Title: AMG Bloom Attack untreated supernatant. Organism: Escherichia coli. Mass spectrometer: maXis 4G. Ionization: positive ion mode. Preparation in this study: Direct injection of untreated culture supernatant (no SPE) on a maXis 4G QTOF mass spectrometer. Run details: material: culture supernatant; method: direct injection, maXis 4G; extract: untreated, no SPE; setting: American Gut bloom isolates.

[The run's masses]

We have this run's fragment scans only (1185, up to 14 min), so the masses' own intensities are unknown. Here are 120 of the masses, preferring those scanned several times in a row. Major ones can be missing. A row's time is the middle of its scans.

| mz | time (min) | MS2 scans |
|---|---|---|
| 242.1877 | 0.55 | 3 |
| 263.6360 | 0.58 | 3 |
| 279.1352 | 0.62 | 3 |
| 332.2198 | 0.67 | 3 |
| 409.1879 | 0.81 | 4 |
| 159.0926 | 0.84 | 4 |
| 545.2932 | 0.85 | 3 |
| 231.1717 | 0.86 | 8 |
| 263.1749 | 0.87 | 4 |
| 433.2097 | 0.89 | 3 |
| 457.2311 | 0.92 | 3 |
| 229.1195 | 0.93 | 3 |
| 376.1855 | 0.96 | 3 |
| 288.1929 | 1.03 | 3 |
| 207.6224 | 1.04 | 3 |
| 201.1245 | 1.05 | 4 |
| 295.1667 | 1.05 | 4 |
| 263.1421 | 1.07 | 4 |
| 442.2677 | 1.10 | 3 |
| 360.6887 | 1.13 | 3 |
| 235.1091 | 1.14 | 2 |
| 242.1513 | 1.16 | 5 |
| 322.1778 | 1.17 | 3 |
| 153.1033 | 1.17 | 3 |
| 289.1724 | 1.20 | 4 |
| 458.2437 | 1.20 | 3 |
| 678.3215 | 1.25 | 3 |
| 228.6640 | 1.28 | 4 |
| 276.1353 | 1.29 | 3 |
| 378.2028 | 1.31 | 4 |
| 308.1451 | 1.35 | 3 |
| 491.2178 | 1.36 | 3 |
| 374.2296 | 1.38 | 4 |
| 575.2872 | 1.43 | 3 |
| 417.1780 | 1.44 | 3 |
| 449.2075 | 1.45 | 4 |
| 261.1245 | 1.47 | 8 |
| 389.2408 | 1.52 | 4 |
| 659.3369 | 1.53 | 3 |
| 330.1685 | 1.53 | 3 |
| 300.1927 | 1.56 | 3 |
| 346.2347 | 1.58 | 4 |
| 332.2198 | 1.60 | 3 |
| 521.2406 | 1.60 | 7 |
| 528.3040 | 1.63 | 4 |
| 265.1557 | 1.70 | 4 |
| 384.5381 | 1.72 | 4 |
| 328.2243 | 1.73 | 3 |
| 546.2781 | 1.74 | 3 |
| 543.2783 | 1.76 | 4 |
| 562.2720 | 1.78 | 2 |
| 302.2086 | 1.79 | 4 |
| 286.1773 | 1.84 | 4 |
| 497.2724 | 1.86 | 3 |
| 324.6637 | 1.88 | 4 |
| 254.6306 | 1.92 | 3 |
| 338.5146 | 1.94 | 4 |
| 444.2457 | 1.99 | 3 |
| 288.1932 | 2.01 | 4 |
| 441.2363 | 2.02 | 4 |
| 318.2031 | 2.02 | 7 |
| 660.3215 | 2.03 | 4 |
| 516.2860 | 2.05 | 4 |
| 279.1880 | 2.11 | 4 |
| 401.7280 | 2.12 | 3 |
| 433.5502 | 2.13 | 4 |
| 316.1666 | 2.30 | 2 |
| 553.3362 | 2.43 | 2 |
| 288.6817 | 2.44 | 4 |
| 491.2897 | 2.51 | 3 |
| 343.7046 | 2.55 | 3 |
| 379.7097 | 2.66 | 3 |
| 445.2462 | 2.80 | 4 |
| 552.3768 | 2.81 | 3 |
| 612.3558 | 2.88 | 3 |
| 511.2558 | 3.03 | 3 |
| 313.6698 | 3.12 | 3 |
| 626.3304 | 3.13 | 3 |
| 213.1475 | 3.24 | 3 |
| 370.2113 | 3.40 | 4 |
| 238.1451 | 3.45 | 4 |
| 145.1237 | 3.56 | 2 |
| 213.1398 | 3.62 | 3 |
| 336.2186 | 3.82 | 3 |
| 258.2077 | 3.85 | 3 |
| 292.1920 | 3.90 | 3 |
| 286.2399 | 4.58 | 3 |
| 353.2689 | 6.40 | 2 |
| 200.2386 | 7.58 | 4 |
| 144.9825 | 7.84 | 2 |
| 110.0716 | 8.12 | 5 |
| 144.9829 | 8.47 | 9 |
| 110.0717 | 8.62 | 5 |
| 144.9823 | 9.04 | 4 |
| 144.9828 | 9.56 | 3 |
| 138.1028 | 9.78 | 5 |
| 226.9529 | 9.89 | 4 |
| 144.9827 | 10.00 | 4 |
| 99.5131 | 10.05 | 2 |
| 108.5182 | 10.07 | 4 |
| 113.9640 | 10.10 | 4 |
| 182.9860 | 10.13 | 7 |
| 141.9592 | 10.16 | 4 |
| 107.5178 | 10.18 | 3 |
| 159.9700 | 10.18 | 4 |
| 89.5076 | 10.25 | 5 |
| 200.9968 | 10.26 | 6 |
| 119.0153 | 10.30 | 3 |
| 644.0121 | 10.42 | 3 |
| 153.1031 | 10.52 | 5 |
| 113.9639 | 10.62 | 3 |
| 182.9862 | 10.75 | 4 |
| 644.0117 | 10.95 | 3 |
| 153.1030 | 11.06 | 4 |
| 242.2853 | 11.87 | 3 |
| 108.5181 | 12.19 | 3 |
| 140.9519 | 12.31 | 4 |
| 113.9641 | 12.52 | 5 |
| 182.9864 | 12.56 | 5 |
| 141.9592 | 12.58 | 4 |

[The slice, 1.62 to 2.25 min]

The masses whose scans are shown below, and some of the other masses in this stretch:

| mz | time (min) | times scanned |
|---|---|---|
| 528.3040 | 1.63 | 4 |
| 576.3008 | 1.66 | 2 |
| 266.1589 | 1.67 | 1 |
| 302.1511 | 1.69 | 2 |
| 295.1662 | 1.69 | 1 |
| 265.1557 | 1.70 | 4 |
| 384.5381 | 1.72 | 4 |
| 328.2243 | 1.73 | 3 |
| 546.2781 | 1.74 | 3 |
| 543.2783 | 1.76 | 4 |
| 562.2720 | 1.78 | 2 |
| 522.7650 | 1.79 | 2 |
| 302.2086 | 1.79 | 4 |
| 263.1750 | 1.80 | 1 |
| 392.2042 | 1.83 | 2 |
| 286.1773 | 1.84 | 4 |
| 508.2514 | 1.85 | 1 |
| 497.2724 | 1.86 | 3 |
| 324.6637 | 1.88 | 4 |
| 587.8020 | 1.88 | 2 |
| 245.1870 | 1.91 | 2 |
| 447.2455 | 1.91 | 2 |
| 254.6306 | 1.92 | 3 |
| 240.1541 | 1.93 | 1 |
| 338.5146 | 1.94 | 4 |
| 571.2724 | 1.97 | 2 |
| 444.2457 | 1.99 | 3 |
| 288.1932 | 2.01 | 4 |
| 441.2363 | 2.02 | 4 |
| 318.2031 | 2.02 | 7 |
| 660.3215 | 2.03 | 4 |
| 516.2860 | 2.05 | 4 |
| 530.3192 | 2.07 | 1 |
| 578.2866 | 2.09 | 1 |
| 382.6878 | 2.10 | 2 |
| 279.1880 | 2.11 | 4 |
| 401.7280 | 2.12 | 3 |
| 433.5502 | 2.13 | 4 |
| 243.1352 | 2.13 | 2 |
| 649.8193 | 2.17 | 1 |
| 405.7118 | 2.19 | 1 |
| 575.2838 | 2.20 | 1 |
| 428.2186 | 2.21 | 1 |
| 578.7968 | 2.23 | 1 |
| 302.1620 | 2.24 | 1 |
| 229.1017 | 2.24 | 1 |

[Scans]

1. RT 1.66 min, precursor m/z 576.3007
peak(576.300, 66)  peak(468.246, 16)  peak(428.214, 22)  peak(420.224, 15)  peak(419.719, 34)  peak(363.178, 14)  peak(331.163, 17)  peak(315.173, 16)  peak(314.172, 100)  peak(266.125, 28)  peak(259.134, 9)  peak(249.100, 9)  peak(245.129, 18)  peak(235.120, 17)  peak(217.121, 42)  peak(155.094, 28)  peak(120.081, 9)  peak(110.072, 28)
Small ions: 120.081 C8H10N+.

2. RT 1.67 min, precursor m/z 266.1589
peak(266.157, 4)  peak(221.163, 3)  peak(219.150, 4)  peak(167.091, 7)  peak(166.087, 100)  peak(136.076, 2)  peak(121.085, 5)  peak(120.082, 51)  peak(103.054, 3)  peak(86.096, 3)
Likely Phenylalanylvaline, CC(C)C(NC(=O)C(N)Cc1ccccc1)C(=O)O or a close isomer (C14H20N2O3, [M+H]+). What was isolated is the M+1 isotope of that ion. Estimated probability 0.75.

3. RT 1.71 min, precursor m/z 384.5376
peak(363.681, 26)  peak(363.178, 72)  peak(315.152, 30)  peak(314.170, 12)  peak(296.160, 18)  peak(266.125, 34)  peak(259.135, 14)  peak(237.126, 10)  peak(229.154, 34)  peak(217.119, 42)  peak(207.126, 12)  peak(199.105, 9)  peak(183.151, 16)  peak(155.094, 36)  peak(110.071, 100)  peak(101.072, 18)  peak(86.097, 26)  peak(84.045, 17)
Small ions: 101.072 C4H9N2O+, 86.097 C5H12N+, 84.045 C4H6NO+.

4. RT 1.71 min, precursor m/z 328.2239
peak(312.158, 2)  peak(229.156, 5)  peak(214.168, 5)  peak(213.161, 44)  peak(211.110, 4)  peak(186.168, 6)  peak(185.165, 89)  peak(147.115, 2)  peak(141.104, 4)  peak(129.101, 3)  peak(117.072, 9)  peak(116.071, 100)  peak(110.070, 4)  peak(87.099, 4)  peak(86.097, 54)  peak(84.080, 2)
Likely formula C16H29N3O4 ([M+H]+, ion C16H30N3O4+). Estimated probability 0.97.
Assigned peaks: 229.156 = C11H21N2O3+ (C5H9NO lost) | 213.161 = C11H21N2O2+ (C5H9NO2 lost) | 185.165 = C10H21N2O+ (C6H9NO3 lost) | 116.071 = C5H10NO2+ | 86.097 = C5H12N+
Chance of each structure for C16H29N3O4 [M+H]+: 0.10 Ile-Val-Pro, CCC(C)C(N)C(=O)NC(C(=O)N1CCCC1C(=O)O)C(C)C | 0.08 Val-Ile-Pro, CCC(C)C(NC(=O)C(N)C(C)C)C(=O)N1CCCC1C(=O)O | 0.06 Leu-Val-Pro, CC(C)CC(N)C(=O)NC(C(=O)N1CCCC1C(=O)O)C(C)C | 0.04 Val-Leu-Pro, CC(C)CC(NC(=O)C(N)C(C)C)C(=O)N1CCCC1C(=O)O | 0.72 other

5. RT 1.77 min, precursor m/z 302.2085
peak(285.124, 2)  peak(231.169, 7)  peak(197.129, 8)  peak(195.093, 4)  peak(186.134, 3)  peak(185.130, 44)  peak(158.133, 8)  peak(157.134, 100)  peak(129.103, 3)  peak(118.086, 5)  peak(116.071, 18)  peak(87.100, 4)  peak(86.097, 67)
[M+H]+ of C14H27N3O4; a weak lead is Ala-Ile-Val, CCC(C)C(NC(=O)C(C)N)C(=O)NC(C(=O)O)C(C)C or something close to it. Estimated probability 0.56.
Assigned peaks: 197.129 = C10H17N2O2+ (C4H11NO2 lost) | 185.130 = C9H17N2O2+ (C5H11NO2 lost) | 157.134 = C8H17N2O+ (C6H11NO3 lost) | 118.086 = C5H12NO2+ (C9H16N2O2 lost) | 116.071 = C5H10NO2+ (C9H18N2O2 lost) | 86.097 = C5H12N+

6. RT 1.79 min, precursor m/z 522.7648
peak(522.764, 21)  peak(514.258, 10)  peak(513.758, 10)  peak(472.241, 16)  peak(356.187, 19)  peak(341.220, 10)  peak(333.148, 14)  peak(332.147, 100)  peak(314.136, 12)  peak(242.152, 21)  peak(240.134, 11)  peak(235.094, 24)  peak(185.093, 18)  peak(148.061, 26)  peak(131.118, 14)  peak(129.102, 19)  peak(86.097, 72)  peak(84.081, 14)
Small ions: 86.097 C5H12N+, 84.081 C5H10N+.

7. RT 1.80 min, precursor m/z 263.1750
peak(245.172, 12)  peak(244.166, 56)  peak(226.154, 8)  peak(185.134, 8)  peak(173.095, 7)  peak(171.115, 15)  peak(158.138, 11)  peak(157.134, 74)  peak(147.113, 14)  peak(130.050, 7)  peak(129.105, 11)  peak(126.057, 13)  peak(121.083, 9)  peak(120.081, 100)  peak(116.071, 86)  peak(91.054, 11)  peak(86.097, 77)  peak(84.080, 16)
Small ions: 120.081 C8H10N+, 116.071 C5H10NO2+, 91.054 C7H7+, 86.097 C5H12N+, 84.080 C5H10N+.

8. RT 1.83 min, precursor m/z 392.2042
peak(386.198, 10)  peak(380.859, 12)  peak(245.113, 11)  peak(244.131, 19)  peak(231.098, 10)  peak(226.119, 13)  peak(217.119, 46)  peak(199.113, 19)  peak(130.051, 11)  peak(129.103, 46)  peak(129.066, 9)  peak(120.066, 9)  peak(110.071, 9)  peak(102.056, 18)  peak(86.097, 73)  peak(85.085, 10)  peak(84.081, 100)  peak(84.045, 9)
Small ions: 129.103 C6H13N2O+, 120.066 C4H10NO3+, 102.056 C4H8NO2+, 86.097 C5H12N+, 84.081 C5H10N+, 84.045 C4H6NO+. Candidate ion formulas, none certain: C16H30N3O8+ 0.15.

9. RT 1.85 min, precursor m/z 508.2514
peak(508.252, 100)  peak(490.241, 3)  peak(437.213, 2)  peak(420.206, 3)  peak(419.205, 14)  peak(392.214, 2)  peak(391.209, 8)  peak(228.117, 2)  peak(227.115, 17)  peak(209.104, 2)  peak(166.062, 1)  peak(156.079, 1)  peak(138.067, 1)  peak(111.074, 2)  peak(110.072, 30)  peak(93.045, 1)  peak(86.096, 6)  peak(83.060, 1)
Likely formula C22H33N7O7 ([M+H]+, ion C22H34N7O7+). Estimated probability 0.89. Class: Polypeptides.
Assigned peaks: 508.252 = C22H34N7O7+ (precursor) | 490.241 = C22H32N7O6+ (H2O lost) | 437.213 = C19H29N6O6+ (C3H5NO lost) | 419.205 = C19H27N6O5+ (C3H7NO2 lost) | 391.209 = C18H27N6O4+ (C4H7NO3 lost) | 110.072 = C5H8N3+ | 86.096 = C5H12N+ | 83.060 = C4H7N2+
Chance of each structure for C22H33N7O7 [M+H]+: 0.12 CC(C)CC(NC(=O)CNC(=O)C1CCC(=O)N1)C(=O)NC(Cc1cnc[nH]1)C(=O)NC(C)C(=O)O (in silico) | 0.07 CCC(C)C(NC(=O)CNC(=O)C1CCC(=O)N1)C(=O)NC(Cc1cnc[nH]1)C(=O)NC(C)C(=O)O (in silico) | 0.81 other

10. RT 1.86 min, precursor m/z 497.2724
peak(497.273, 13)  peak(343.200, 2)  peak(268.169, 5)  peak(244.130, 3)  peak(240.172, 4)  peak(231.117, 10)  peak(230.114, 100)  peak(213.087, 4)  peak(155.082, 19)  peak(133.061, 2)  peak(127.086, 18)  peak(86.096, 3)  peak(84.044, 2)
[M+H]+ of C22H36N6O7; a weak lead is CCC(C)C(NC(=O)C1CCCN1C(=O)CN)C(=O)N1CCCC1C(=O)NC(CC(N)=O)C(=O)O or something close to it. Estimated probability 0.52. Class: Polypeptides.
Assigned peaks: 497.273 = C22H37N6O7+ (precursor) | 230.114 = C9H16N3O4+ | 155.082 = C7H11N2O2+ | 127.086 = C6H11N2O+

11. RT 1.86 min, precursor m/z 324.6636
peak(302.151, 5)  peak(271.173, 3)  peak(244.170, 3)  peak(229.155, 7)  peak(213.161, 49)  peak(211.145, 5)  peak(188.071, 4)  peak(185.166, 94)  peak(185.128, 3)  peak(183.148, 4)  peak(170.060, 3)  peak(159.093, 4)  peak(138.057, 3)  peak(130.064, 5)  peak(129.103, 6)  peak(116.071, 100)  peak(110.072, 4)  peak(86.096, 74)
Small ions: 116.071 C5H10NO2+, 86.096 C5H12N+.

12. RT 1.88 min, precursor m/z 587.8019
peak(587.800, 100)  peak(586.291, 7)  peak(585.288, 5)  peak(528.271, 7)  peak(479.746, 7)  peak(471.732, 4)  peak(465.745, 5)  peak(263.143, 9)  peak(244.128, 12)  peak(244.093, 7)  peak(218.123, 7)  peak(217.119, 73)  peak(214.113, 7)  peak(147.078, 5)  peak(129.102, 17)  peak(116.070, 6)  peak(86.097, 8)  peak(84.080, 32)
Small ions: 116.070 C5H10NO2+, 86.097 C5H12N+, 84.080 C5H10N+.

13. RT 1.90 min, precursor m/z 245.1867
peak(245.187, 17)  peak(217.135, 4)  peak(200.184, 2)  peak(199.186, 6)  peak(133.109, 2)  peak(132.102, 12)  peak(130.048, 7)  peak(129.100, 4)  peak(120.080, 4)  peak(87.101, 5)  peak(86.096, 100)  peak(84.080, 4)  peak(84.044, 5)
[M+H]+ of C12H24N2O3; a weak lead is Leucylleucine, CC(C)CC(N)C(=O)NC(CC(C)C)C(=O)O or something close to it. Estimated probability 0.50.
Assigned peaks: 245.187 = C12H25N2O3+ (precursor) | 132.102 = C6H14NO2+ (C6H11NO lost) | 120.080 = C8H10N+ | 86.096 = C5H12N+ (C7H13NO3 lost) | 84.044 = C4H6NO+ (C8H19NO2 lost)

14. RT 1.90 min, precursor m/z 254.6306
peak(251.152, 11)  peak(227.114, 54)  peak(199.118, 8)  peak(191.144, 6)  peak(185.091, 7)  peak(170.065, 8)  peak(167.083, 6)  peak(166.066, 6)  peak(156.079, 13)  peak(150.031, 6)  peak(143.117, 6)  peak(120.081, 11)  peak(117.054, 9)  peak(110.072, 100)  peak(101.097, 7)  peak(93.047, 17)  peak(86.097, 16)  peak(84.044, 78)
Unknown.

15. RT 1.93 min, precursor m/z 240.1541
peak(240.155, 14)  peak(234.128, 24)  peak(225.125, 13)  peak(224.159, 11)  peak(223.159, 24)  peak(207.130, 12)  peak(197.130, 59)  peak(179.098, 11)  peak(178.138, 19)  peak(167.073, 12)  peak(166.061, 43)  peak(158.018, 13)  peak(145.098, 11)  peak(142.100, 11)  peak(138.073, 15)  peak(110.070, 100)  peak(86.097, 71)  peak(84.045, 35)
Small ions: 86.097 C5H12N+.

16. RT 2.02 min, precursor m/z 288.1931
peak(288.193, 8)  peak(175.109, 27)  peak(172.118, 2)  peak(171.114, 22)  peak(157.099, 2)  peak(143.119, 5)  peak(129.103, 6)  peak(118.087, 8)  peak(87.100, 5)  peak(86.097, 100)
[M+H]+ of C13H25N3O4; a weak lead is Ile-Gly-Val, CCC(C)C(N)C(=O)NCC(=O)NC(C(=O)O)C(C)C or something close to it. Estimated probability 0.56.
Assigned peaks: 288.193 = C13H26N3O4+ (precursor) | 175.109 = C7H15N2O3+ (C6H11NO lost) | 171.114 = C8H15N2O2+ (C5H11NO2 lost) | 143.119 = C7H15N2O+ (C6H11NO3 lost) | 129.103 = C6H13N2O+ (C7H13NO3 lost) | 118.087 = C5H12NO2+ (C8H14N2O2 lost) | 86.097 = C5H12N+

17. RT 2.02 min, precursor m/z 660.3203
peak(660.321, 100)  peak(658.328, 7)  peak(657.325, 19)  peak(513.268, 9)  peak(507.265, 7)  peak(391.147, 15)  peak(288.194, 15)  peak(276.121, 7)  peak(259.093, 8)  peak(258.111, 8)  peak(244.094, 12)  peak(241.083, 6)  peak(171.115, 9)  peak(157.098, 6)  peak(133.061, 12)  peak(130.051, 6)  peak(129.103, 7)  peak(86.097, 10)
Likely formula C27H45N7O12 ([M+H]+, ion C27H46N7O12+). Estimated probability 0.97. Class: Polypeptides.
Assigned peaks: 660.321 = C27H46N7O12+ (precursor) | 391.147 = C14H23N4O9+ | 157.098 = C7H13N2O2+ | 133.061 = C4H9N2O3+ | 130.051 = C5H8NO3+ | 129.103 = C6H13N2O+ | 86.097 = C5H12N+

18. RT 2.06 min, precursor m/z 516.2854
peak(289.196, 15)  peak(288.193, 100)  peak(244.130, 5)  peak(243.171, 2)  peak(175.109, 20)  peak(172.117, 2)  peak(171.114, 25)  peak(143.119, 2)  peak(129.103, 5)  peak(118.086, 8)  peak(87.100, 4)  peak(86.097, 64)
Small ions: 129.103 C6H13N2O+, 118.086 C5H12NO2+, 86.097 C5H12N+.

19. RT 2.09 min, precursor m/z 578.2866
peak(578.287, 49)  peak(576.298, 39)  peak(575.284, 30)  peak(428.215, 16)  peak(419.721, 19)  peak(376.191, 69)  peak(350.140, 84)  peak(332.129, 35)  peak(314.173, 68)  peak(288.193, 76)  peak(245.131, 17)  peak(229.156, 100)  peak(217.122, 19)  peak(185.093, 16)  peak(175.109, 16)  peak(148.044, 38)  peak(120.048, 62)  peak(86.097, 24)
Likely formula C24H43N5O9S ([M+H]+, ion C24H44N5O9S+). Estimated probability 0.84.
Assigned peaks: 578.287 = C24H44N5O9S+ (precursor) | 376.191 = C16H30N3O5S+ | 350.140 = C13H24N3O6S+ | 332.129 = C13H22N3O5S+ | 288.193 = C13H26N3O4+ | 245.131 = C14H17N2O2+ | 229.156 = C11H21N2O3+ | 217.122 = C14H17O2+ | 185.093 = C8H13N2O3+ | 175.109 = C7H15N2O3+ | 148.044 = C5H10NO2S+ | 120.048 = C4H10NOS+ | 86.097 = C5H12N+
Chance of each structure for C24H43N5O9S [M+H]+: 0.07 CC(C)CC(NC(=O)C1CCCN1C(=O)C(CCS(C)=O)NC(=O)C(NC(=O)C(N)C(C)O)C(C)O)C(=O)O (in silico) | 0.03 CCC(C)C(NC(=O)C1CCCN1C(=O)C(CCS(C)=O)NC(=O)C(NC(=O)C(N)C(C)O)C(C)O)C(=O)O (in silico) | 0.90 other

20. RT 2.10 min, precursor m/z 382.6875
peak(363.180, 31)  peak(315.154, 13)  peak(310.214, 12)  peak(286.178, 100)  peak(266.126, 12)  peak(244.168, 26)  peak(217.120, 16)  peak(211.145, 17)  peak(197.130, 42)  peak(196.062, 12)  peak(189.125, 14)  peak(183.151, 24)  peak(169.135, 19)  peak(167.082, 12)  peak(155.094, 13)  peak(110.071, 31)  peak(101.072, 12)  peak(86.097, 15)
Small ions: 169.135 C9H17N2O+, 101.072 C4H9N2O+, 86.097 C5H12N+.

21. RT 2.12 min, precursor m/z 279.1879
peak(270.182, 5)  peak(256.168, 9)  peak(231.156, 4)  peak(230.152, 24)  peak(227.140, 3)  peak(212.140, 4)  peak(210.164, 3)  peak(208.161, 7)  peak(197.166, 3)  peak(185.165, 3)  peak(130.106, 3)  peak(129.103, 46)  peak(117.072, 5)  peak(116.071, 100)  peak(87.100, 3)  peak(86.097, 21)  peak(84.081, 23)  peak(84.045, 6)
Small ions: 86.097 C5H12N+, 84.081 C5H10N+.

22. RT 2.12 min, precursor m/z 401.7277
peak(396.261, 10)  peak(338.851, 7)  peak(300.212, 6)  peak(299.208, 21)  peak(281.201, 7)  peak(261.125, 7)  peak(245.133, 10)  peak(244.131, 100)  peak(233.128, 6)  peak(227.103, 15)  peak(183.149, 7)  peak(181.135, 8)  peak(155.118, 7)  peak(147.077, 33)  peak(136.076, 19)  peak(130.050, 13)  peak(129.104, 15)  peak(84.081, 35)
Small ions: 130.050 C5H8NO3+, 129.104 C6H13N2O+, 84.081 C5H10N+.

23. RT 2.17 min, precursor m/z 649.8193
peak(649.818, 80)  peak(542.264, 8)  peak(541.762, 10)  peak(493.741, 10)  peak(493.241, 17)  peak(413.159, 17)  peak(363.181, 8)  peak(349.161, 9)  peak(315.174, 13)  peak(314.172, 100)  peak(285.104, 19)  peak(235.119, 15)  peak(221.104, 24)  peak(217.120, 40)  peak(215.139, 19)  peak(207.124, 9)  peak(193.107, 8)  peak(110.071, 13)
Not annotated.

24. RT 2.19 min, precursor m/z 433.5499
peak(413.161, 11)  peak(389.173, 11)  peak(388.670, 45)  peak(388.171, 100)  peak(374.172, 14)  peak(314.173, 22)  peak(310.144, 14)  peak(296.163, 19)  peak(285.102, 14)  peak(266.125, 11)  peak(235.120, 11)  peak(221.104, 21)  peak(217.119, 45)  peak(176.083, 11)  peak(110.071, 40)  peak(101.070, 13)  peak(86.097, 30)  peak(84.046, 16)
Small ions: 101.070 C4H9N2O+, 86.097 C5H12N+, 84.046 C4H6NO+.

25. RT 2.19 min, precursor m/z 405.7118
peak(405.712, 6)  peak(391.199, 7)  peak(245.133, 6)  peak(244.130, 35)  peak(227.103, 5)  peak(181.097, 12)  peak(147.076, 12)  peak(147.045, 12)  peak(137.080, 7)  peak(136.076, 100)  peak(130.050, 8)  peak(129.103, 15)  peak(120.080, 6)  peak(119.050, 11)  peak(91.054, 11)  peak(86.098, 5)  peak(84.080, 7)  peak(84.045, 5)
Small ions: 147.076 C5H11N2O3+, 130.050 C5H8NO3+, 91.054 C7H7+, 86.098 C5H12N+, 84.080 C5H10N+, 84.045 C4H6NO+.

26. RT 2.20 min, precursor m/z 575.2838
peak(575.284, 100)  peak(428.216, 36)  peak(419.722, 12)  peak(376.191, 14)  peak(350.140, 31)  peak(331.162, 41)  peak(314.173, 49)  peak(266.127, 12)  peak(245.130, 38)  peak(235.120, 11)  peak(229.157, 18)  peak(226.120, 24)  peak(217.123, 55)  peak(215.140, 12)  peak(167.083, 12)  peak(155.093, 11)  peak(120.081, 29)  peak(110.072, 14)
[M+H]+ of C27H38N6O8; a weak lead is NC(=O)CCC(NC(=O)C1CCCN1C(=O)C1CCCN1C(=O)C(N)Cc1ccccc1)C(=O)NC(CO)C(=O)O or something close to it. Estimated probability 0.51.
Assigned peaks: 575.284 = C27H39N6O8+ (precursor) | 428.216 = C18H30N5O7+ (C9H9NO lost) | 376.191 = C24H26NO3+ (C3H13N5O5 lost) | 350.140 = C21H20NO4+ | 331.162 = C13H23N4O6+ | 314.173 = C14H24N3O5+ | 266.127 = C11H16N5O3+ | 245.130 = C14H17N2O2+ | 229.157 = C11H21N2O3+ | 226.120 = C10H16N3O3+ | 217.123 = C14H17O2+ | 215.140 = C10H19N2O3+ | 167.083 = C8H11N2O2+ | 155.093 = C6H11N4O+ | 120.081 = C8H10N+ | 110.072 = C5H8N3+
Chance of each structure for C27H38N6O8 [M+H]+: 0.36 NC(=O)CCC(NC(=O)C1CCCN1C(=O)C1CCCN1C(=O)C(N)Cc1ccccc1)C(=O)NC(CO)C(=O)O | 0.64 other

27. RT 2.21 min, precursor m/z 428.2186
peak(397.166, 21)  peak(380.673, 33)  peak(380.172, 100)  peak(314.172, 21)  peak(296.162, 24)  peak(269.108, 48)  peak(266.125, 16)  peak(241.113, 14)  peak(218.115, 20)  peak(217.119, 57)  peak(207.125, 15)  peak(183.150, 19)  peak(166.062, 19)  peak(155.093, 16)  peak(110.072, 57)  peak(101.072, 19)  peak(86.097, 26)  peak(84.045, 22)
Small ions: 101.072 C4H9N2O+, 86.097 C5H12N+, 84.045 C4H6NO+.

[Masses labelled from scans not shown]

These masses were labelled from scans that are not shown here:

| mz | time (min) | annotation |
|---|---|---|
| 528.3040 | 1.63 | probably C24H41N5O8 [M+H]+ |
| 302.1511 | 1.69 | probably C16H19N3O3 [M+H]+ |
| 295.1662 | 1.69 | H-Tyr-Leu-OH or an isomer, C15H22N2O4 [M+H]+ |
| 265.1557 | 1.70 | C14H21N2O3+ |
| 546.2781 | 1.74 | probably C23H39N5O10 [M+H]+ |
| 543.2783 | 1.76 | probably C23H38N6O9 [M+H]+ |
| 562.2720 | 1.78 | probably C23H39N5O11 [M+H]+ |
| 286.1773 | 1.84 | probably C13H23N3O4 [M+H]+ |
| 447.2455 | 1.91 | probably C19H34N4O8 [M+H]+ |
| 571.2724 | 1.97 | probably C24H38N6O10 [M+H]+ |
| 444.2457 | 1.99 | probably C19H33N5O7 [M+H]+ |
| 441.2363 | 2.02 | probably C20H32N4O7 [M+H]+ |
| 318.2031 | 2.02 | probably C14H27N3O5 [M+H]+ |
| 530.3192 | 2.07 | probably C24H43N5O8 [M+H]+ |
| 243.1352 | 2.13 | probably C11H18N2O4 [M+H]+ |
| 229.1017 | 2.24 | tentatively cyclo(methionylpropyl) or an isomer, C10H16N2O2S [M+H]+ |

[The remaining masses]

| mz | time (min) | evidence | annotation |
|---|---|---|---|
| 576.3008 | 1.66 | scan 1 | no label |
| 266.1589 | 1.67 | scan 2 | perhaps an isotope peak of C14H21N2O3+ |
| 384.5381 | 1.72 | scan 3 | no label |
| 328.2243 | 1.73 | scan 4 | probably C16H29N3O4 [M+H]+ |
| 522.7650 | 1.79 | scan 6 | no label |
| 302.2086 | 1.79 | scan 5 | tentatively Ala-Ile-Val or an isomer, C14H27N3O4 [M+H]+ |
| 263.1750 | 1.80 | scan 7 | no label |
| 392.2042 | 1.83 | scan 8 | no label |
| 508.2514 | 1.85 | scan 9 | probably C22H33N7O7 [M+H]+ |
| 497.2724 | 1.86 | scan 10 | tentatively CCC(C)C(NC(=O)C1CCCN1C(=O)CN)C(=O)N1CCCC1C(=O)NC(CC(N)=O)C(=O)O or an isomer, C22H36N6O7 [M+H]+ |
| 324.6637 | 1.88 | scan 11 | no label |
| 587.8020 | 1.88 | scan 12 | no label |
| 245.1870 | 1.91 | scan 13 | tentatively Leucylleucine or an isomer, C12H24N2O3 [M+H]+ |
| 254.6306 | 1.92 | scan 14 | no label |
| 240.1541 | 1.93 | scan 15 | no label |
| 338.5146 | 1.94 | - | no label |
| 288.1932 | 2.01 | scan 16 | tentatively Ile-Gly-Val or an isomer, C13H25N3O4 [M+H]+ |
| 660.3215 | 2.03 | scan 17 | probably C27H45N7O12 [M+H]+ |
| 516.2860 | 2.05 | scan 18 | no label |
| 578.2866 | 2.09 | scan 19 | probably C24H43N5O9S [M+H]+ |
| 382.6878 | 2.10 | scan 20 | no label |
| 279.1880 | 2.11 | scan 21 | no label |
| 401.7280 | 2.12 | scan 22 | no label |
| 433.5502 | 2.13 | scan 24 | no label |
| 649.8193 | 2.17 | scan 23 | no label |
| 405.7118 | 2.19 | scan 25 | no label |
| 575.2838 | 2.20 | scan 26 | tentatively NC(=O)CCC(NC(=O)C1CCCN1C(=O)C1CCCN1C(=O)C(N)Cc1ccccc1)C(=O)NC(CO)C(=O)O or an isomer, C27H38N6O8 [M+H]+ |
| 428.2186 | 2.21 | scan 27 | no label |
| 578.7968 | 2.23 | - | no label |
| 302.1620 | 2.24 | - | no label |